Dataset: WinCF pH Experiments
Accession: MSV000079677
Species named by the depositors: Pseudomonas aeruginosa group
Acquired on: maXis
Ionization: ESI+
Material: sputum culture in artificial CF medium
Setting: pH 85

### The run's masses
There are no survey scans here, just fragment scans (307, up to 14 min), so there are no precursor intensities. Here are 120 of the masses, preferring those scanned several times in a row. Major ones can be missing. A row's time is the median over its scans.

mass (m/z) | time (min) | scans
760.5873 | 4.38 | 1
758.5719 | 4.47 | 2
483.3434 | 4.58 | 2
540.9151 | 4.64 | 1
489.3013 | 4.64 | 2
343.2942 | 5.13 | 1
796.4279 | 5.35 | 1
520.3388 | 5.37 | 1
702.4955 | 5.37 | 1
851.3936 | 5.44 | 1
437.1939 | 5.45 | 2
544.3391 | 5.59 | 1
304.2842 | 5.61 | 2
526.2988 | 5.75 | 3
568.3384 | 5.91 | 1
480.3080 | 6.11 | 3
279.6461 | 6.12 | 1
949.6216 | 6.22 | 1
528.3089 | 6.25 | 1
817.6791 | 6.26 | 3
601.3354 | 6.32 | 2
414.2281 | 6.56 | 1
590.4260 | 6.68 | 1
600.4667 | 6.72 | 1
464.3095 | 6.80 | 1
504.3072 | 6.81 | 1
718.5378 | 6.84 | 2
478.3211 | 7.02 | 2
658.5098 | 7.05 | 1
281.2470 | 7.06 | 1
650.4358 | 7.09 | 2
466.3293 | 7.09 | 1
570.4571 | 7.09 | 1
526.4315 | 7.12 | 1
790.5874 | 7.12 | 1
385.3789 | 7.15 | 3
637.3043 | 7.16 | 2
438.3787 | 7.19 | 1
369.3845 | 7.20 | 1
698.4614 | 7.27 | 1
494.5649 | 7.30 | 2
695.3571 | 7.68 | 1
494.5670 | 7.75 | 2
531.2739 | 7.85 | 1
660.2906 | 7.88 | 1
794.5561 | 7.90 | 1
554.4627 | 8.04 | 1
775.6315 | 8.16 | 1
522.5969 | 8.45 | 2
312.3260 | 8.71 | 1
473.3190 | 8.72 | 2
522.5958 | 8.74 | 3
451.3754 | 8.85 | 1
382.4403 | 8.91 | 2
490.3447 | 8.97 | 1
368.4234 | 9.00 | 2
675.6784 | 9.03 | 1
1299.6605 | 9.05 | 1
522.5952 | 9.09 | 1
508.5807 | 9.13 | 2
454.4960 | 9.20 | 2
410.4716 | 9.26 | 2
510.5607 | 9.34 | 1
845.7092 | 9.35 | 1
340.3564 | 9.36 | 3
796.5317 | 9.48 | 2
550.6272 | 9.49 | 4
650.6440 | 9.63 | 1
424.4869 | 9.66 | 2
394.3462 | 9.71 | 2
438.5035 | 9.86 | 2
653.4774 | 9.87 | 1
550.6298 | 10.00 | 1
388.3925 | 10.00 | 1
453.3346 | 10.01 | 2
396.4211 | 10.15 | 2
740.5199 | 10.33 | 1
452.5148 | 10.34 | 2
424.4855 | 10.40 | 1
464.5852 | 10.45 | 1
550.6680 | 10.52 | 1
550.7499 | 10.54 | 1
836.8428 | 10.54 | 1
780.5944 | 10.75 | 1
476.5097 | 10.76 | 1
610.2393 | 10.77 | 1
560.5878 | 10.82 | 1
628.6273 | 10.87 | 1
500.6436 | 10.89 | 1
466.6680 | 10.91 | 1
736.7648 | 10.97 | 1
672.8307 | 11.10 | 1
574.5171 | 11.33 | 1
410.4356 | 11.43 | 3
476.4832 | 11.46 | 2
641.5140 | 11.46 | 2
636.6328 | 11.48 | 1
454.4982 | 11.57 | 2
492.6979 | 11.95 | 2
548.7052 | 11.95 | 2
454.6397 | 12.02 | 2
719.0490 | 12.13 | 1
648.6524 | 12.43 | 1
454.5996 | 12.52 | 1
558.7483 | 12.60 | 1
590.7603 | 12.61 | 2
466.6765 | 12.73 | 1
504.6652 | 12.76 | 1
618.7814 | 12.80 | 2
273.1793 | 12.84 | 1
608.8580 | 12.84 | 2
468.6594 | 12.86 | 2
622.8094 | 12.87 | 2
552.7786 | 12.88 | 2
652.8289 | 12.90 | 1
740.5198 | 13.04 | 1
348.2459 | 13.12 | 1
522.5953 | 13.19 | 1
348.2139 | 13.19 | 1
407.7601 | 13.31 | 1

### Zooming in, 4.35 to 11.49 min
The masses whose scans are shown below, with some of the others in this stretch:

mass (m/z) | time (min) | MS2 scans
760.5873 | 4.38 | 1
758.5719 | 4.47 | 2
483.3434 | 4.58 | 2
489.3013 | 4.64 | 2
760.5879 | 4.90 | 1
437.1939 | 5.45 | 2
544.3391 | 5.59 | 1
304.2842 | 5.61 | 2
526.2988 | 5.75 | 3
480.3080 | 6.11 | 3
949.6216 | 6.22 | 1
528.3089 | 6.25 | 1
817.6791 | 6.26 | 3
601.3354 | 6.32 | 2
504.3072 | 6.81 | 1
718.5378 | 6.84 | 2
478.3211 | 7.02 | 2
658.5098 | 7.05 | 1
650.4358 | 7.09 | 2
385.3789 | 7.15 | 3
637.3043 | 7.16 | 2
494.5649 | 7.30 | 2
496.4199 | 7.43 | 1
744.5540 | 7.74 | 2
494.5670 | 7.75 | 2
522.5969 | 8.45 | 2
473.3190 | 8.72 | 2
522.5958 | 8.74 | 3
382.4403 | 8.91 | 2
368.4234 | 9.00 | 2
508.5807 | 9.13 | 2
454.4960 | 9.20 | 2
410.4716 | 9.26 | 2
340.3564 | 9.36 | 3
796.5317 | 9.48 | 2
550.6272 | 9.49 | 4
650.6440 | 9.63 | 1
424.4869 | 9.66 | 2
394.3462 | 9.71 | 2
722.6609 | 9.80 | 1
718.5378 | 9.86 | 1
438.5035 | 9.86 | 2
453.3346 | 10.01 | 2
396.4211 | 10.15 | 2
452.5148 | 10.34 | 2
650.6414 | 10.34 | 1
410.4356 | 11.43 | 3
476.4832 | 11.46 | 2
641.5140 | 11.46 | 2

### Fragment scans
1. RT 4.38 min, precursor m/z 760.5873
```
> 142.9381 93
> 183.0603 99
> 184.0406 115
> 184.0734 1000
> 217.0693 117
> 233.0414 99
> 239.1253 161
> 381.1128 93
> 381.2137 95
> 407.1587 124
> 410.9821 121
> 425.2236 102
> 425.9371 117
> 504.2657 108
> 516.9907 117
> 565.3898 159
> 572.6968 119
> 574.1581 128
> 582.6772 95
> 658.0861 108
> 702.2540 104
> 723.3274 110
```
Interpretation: [M+H]+ of PC 34:1, C42H82NO8P (rule-based lipid annotation).
Peak assignments:
184.0734 = C5H15NO4P+
233.0414 = C5H14O8P+

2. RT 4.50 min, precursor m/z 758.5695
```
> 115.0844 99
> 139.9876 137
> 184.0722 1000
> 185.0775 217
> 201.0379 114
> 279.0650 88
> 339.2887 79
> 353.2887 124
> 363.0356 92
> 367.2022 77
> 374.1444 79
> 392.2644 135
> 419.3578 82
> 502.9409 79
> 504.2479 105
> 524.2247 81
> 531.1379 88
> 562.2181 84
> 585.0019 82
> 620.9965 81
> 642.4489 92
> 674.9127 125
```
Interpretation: Level 3: PC 34:2 | C42H80NO8P | [M+H]+. Only the total of carbons and double bonds is known.
Peak assignments:
184.0722 = C5H15NO4P+
339.2887 = C21H39O3+
367.2022 = C20H32O4P+
642.4489 = C35H65NO7P+

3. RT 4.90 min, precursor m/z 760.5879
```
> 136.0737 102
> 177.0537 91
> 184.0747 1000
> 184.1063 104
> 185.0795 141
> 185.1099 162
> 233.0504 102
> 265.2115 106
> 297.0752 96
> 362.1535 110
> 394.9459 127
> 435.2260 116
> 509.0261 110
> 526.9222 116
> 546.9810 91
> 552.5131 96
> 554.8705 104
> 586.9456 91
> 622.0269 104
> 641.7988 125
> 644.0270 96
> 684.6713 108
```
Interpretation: [M+H]+ of PC 34:1, C42H82NO8P (rule-based lipid annotation).
Peak assignments:
177.0537 = C10H9O3+
184.0747 = C12H10NO+

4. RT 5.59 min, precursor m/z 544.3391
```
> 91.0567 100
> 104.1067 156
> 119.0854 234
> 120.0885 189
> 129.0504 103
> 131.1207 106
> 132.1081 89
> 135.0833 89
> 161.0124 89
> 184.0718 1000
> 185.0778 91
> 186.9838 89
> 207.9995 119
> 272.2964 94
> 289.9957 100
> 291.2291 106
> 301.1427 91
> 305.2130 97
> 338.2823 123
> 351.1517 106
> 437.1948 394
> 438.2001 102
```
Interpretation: [M+H]+ of LPC 20:4, C28H50NO7P (rule-based lipid annotation).
Peak assignments:
104.1067 = C5H14NO+
119.0854 = C9H11+
207.9995 = C5H7NO6P+
338.2823 = C17H41NO3P+

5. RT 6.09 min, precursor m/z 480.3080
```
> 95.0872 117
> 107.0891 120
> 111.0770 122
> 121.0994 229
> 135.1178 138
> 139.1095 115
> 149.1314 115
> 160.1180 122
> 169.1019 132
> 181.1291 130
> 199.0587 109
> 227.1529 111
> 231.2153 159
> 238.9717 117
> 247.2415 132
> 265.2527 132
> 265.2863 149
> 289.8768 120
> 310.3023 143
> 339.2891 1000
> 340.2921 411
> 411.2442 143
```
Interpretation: Lipid: LPE 18:1 (C23H46NO7P, [M+H]+). Double-bond position and branching are not determined.
Peak assignments:
149.1314 = C11H17+
169.1019 = C13H13+
247.2415 = C18H31+
265.2527 = C18H33O+
339.2891 = C21H39O3+

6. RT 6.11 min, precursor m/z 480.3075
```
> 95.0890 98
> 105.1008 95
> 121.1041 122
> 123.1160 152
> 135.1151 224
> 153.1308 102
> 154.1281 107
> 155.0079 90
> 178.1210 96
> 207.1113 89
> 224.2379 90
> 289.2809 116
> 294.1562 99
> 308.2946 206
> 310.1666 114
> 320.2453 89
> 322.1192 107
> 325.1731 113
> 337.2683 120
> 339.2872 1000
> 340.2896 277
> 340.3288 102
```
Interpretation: Level 3: LPE 18:1 | C23H46NO7P | [M+H]+.
Peak assignments:
123.1160 = C9H15+
224.2379 = C15H30N+
308.2946 = C20H38NO+
339.2872 = C21H39O3+

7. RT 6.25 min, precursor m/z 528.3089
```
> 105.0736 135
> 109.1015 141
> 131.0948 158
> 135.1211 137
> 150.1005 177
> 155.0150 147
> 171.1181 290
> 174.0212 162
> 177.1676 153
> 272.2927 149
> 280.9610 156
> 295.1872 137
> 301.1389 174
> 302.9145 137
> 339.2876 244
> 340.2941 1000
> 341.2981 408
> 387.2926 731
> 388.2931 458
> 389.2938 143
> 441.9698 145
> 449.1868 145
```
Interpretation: LPE 22:5, C27H46NO7P, [M+H]+; lysophosphatidylethanolamine by its class-specific fragments. The chain is known only by its carbons and double bonds.
Peak assignments:
109.1015 = C8H13+
272.2927 = C17H38NO+
301.1389 = C11H26O7P+
339.2876 = C21H39O3+

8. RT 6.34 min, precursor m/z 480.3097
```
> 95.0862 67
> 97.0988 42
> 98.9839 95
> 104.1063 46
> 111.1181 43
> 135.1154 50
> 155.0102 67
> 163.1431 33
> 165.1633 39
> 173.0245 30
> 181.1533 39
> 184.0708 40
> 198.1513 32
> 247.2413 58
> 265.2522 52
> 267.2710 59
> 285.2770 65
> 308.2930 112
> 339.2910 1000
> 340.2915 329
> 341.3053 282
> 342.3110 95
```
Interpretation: LPE 18:1, C23H46NO7P, [M+H]+; lysophosphatidylethanolamine by its class-specific fragments. Double-bond position and branching are not determined.
Peak assignments:
95.0862 = C7H11+
98.9839 = H4O4P+
155.0102 = C3H8O5P+
247.2413 = C18H31+
265.2522 = C18H33O+
285.2770 = C18H37O2+
308.2930 = C20H38NO+
339.2910 = C21H39O3+
341.3053 = C21H41O3+

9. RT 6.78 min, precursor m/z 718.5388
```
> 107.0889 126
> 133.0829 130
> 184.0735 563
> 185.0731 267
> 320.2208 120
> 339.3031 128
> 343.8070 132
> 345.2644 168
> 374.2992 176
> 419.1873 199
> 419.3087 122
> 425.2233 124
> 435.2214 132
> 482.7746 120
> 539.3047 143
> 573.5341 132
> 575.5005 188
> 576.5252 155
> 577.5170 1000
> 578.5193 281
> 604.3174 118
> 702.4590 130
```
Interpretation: Ion formula C39H77NO8P+; adduct and structure open. Estimated probability 0.99.
Peak assignments:
184.0735 = C5H15NO4P+
320.2208 = C19H30NO3+
339.3031 = C25H39+
345.2644 = C19H37O5+
573.5341 = C35H74O3P+
575.5005 = C37H67O4+
577.5170 = C37H69O4+

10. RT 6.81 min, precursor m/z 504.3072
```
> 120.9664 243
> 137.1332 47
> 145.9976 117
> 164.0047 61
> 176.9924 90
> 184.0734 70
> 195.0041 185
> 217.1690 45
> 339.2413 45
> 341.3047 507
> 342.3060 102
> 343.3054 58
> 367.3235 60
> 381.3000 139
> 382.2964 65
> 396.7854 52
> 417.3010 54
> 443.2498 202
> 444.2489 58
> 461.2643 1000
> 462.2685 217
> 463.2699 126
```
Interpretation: Tentative: LPE 18:0 (C23H48NO7P, [M+Na]+).
Peak assignments:
145.9976 = C2H6NNaO3P+
176.9924 = C3H7NaO5P+
341.3047 = C21H41O3+
461.2643 = C21H43NaO7P+

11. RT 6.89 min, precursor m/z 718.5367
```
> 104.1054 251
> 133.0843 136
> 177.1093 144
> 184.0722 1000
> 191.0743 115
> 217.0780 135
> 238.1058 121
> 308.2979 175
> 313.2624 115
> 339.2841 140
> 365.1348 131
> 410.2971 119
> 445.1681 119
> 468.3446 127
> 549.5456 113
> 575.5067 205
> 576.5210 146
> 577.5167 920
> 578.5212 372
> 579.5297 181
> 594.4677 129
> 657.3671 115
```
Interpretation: Ion formula C39H77NO8P+; adduct and structure open. Estimated probability 0.98. Class: Glycerophospholipids.
Peak assignments:
184.0722 = C5H15NO4P+
238.1058 = C12H16NO4+
365.1348 = C15H26O8P+
468.3446 = C23H51NO6P+
577.5167 = C37H69O4+

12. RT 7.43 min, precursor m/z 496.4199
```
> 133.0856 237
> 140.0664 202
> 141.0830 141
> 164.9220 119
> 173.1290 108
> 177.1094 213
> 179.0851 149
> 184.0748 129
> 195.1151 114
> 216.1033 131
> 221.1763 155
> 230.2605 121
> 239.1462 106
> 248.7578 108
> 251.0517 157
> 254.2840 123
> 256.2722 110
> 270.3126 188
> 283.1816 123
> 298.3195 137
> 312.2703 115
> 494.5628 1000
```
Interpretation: Best ion formula, uncertain: C26H58NO7+. This scan alone may not settle the call. Some main peaks are unassigned, so the spectrum may be mixed.

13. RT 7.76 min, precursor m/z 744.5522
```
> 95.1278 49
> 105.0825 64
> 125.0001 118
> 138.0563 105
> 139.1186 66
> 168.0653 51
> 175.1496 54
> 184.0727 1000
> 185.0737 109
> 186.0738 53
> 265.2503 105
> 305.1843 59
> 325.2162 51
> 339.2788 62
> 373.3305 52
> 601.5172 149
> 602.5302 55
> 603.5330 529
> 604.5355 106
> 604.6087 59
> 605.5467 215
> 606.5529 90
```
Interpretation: Ion formula C41H79NO8P+; adduct and structure open. Estimated probability 0.96.
Peak assignments:
125.0001 = C2H6O4P+
168.0653 = C8H10NO3+
184.0727 = C5H15NO4P+
325.2162 = C22H29O2+
373.3305 = C22H45O4+
601.5172 = C39H69O4+
602.5302 = C35H73NO4P+
603.5330 = C39H71O4+
605.5467 = C39H73O4+

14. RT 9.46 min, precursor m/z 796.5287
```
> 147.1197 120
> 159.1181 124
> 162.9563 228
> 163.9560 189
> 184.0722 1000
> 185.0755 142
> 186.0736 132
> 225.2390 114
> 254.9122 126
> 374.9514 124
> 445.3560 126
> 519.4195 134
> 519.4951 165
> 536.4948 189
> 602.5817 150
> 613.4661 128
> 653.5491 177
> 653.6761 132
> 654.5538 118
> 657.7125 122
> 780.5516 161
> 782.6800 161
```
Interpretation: Best ion formula, uncertain: C45H76NNaO7P+. This ion alone may not settle the call. Estimated probability 0.52.
Peak assignments:
186.0736 = C6H13NNaO4+
519.4951 = C38H63+
602.5817 = C44H74+•

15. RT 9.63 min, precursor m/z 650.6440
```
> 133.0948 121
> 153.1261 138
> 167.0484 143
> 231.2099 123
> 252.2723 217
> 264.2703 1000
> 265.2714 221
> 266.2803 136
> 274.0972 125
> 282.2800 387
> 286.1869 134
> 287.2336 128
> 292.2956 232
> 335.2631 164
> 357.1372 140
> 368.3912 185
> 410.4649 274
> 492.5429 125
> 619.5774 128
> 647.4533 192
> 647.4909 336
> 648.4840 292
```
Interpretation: Level 3: Cer 18:1;O2/24:0 | C42H83NO3 | [M+H]+.
Peak assignments:
231.2099 = C17H27+
282.2800 = C18H36NO+

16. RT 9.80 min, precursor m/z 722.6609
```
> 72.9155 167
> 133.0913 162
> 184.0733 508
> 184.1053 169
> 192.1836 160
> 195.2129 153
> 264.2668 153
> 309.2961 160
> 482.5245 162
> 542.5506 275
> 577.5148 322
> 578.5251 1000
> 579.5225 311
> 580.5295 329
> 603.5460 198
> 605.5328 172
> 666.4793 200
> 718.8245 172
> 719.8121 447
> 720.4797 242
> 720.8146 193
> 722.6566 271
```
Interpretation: No annotation.

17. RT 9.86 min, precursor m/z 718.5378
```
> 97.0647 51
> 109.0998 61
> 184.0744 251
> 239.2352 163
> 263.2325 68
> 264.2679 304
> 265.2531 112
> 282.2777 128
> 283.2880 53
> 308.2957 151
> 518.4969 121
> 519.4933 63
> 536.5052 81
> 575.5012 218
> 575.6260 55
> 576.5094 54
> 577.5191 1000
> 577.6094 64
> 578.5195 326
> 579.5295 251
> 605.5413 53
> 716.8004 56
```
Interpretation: Ion formula C39H77NO8P+; adduct and structure open. Estimated probability 0.99.
Peak assignments:
97.0647 = C6H9O+
239.2352 = C16H31O+
264.2679 = C18H34N+
265.2531 = C18H33O+
282.2777 = C18H36NO+
308.2957 = C20H38NO+
519.4933 = C38H63+
536.5052 = C34H66NO3+
575.5012 = C37H67O4+
576.5094 = C33H71NO4P+
577.5191 = C37H69O4+

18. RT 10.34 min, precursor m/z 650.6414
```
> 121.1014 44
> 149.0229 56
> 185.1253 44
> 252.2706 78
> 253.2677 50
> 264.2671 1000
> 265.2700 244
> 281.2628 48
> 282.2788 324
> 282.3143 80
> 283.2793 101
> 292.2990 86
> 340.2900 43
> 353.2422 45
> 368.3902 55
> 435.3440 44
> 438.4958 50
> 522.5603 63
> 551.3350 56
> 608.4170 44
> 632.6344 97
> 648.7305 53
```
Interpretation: Lipid: Cer 18:1;O2/24:0 (C42H83NO3, [M+H]+). Double-bond positions are not determined.
Peak assignments:
121.1014 = C9H13+
264.2671 = C18H34N+
282.2788 = C18H36NO+
282.3143 = C19H40N+
292.2990 = C20H38N+
368.3902 = C24H50NO+
522.5603 = C35H72NO+
632.6344 = C42H82NO2+

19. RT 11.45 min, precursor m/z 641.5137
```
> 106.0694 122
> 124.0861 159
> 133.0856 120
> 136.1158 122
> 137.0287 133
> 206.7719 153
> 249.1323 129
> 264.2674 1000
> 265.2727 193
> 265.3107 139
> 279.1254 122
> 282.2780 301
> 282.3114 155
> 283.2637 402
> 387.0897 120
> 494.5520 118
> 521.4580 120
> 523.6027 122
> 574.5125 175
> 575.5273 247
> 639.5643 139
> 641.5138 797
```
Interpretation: Small ions: 124.0861 C6H10N3+.

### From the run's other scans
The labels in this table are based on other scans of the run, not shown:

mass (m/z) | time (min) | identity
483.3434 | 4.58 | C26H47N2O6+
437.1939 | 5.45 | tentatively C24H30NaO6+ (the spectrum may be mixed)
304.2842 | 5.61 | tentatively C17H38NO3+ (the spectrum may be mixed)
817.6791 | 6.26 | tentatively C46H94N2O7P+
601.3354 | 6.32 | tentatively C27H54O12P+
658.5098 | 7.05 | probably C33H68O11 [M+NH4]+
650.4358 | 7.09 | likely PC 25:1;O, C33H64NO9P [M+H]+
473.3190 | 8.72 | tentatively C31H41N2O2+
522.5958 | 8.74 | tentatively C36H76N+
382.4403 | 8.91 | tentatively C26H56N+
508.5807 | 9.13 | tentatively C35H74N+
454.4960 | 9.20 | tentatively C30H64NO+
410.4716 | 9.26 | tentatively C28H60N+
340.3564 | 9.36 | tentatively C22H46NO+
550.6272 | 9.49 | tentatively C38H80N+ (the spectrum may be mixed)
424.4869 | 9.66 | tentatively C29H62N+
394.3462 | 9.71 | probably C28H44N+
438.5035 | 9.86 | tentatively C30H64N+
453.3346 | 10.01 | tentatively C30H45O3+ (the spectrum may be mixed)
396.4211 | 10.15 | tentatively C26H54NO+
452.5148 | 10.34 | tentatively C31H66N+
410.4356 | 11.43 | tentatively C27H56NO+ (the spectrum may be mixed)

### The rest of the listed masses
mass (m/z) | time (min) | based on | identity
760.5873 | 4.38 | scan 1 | PC 34:1, C42H82NO8P [M+H]+
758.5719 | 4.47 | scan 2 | PC 34:2, C42H80NO8P [M+H]+
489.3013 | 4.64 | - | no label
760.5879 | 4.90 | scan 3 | PC 34:1, C42H82NO8P [M+H]+
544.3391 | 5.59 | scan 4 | LPC 20:4, C28H50NO7P [M+H]+
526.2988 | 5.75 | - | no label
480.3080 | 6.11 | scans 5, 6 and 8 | LPE 18:1, C23H46NO7P [M+H]+
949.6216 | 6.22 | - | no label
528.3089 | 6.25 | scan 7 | LPE 22:5, C27H46NO7P [M+H]+
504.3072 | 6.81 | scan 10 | tentatively LPE 18:0 or an isomer, C23H48NO7P [M+Na]+
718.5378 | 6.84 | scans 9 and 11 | C39H77NO8P+
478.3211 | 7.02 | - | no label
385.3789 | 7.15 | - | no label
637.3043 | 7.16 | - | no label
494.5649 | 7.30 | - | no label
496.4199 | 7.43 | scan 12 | tentatively C26H58NO7+ (the spectrum may be mixed)
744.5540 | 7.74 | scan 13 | C41H79NO8P+
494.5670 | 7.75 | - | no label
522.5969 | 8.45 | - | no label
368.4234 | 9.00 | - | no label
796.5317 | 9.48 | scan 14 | tentatively C45H76NNaO7P+
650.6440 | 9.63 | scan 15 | Cer 18:1;O2/24:0, C42H83NO3 [M+H]+
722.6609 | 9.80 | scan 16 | no label
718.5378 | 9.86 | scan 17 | C39H77NO8P+
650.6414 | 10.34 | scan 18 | Cer 18:1;O2/24:0, C42H83NO3 [M+H]+
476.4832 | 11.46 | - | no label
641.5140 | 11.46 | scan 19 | no label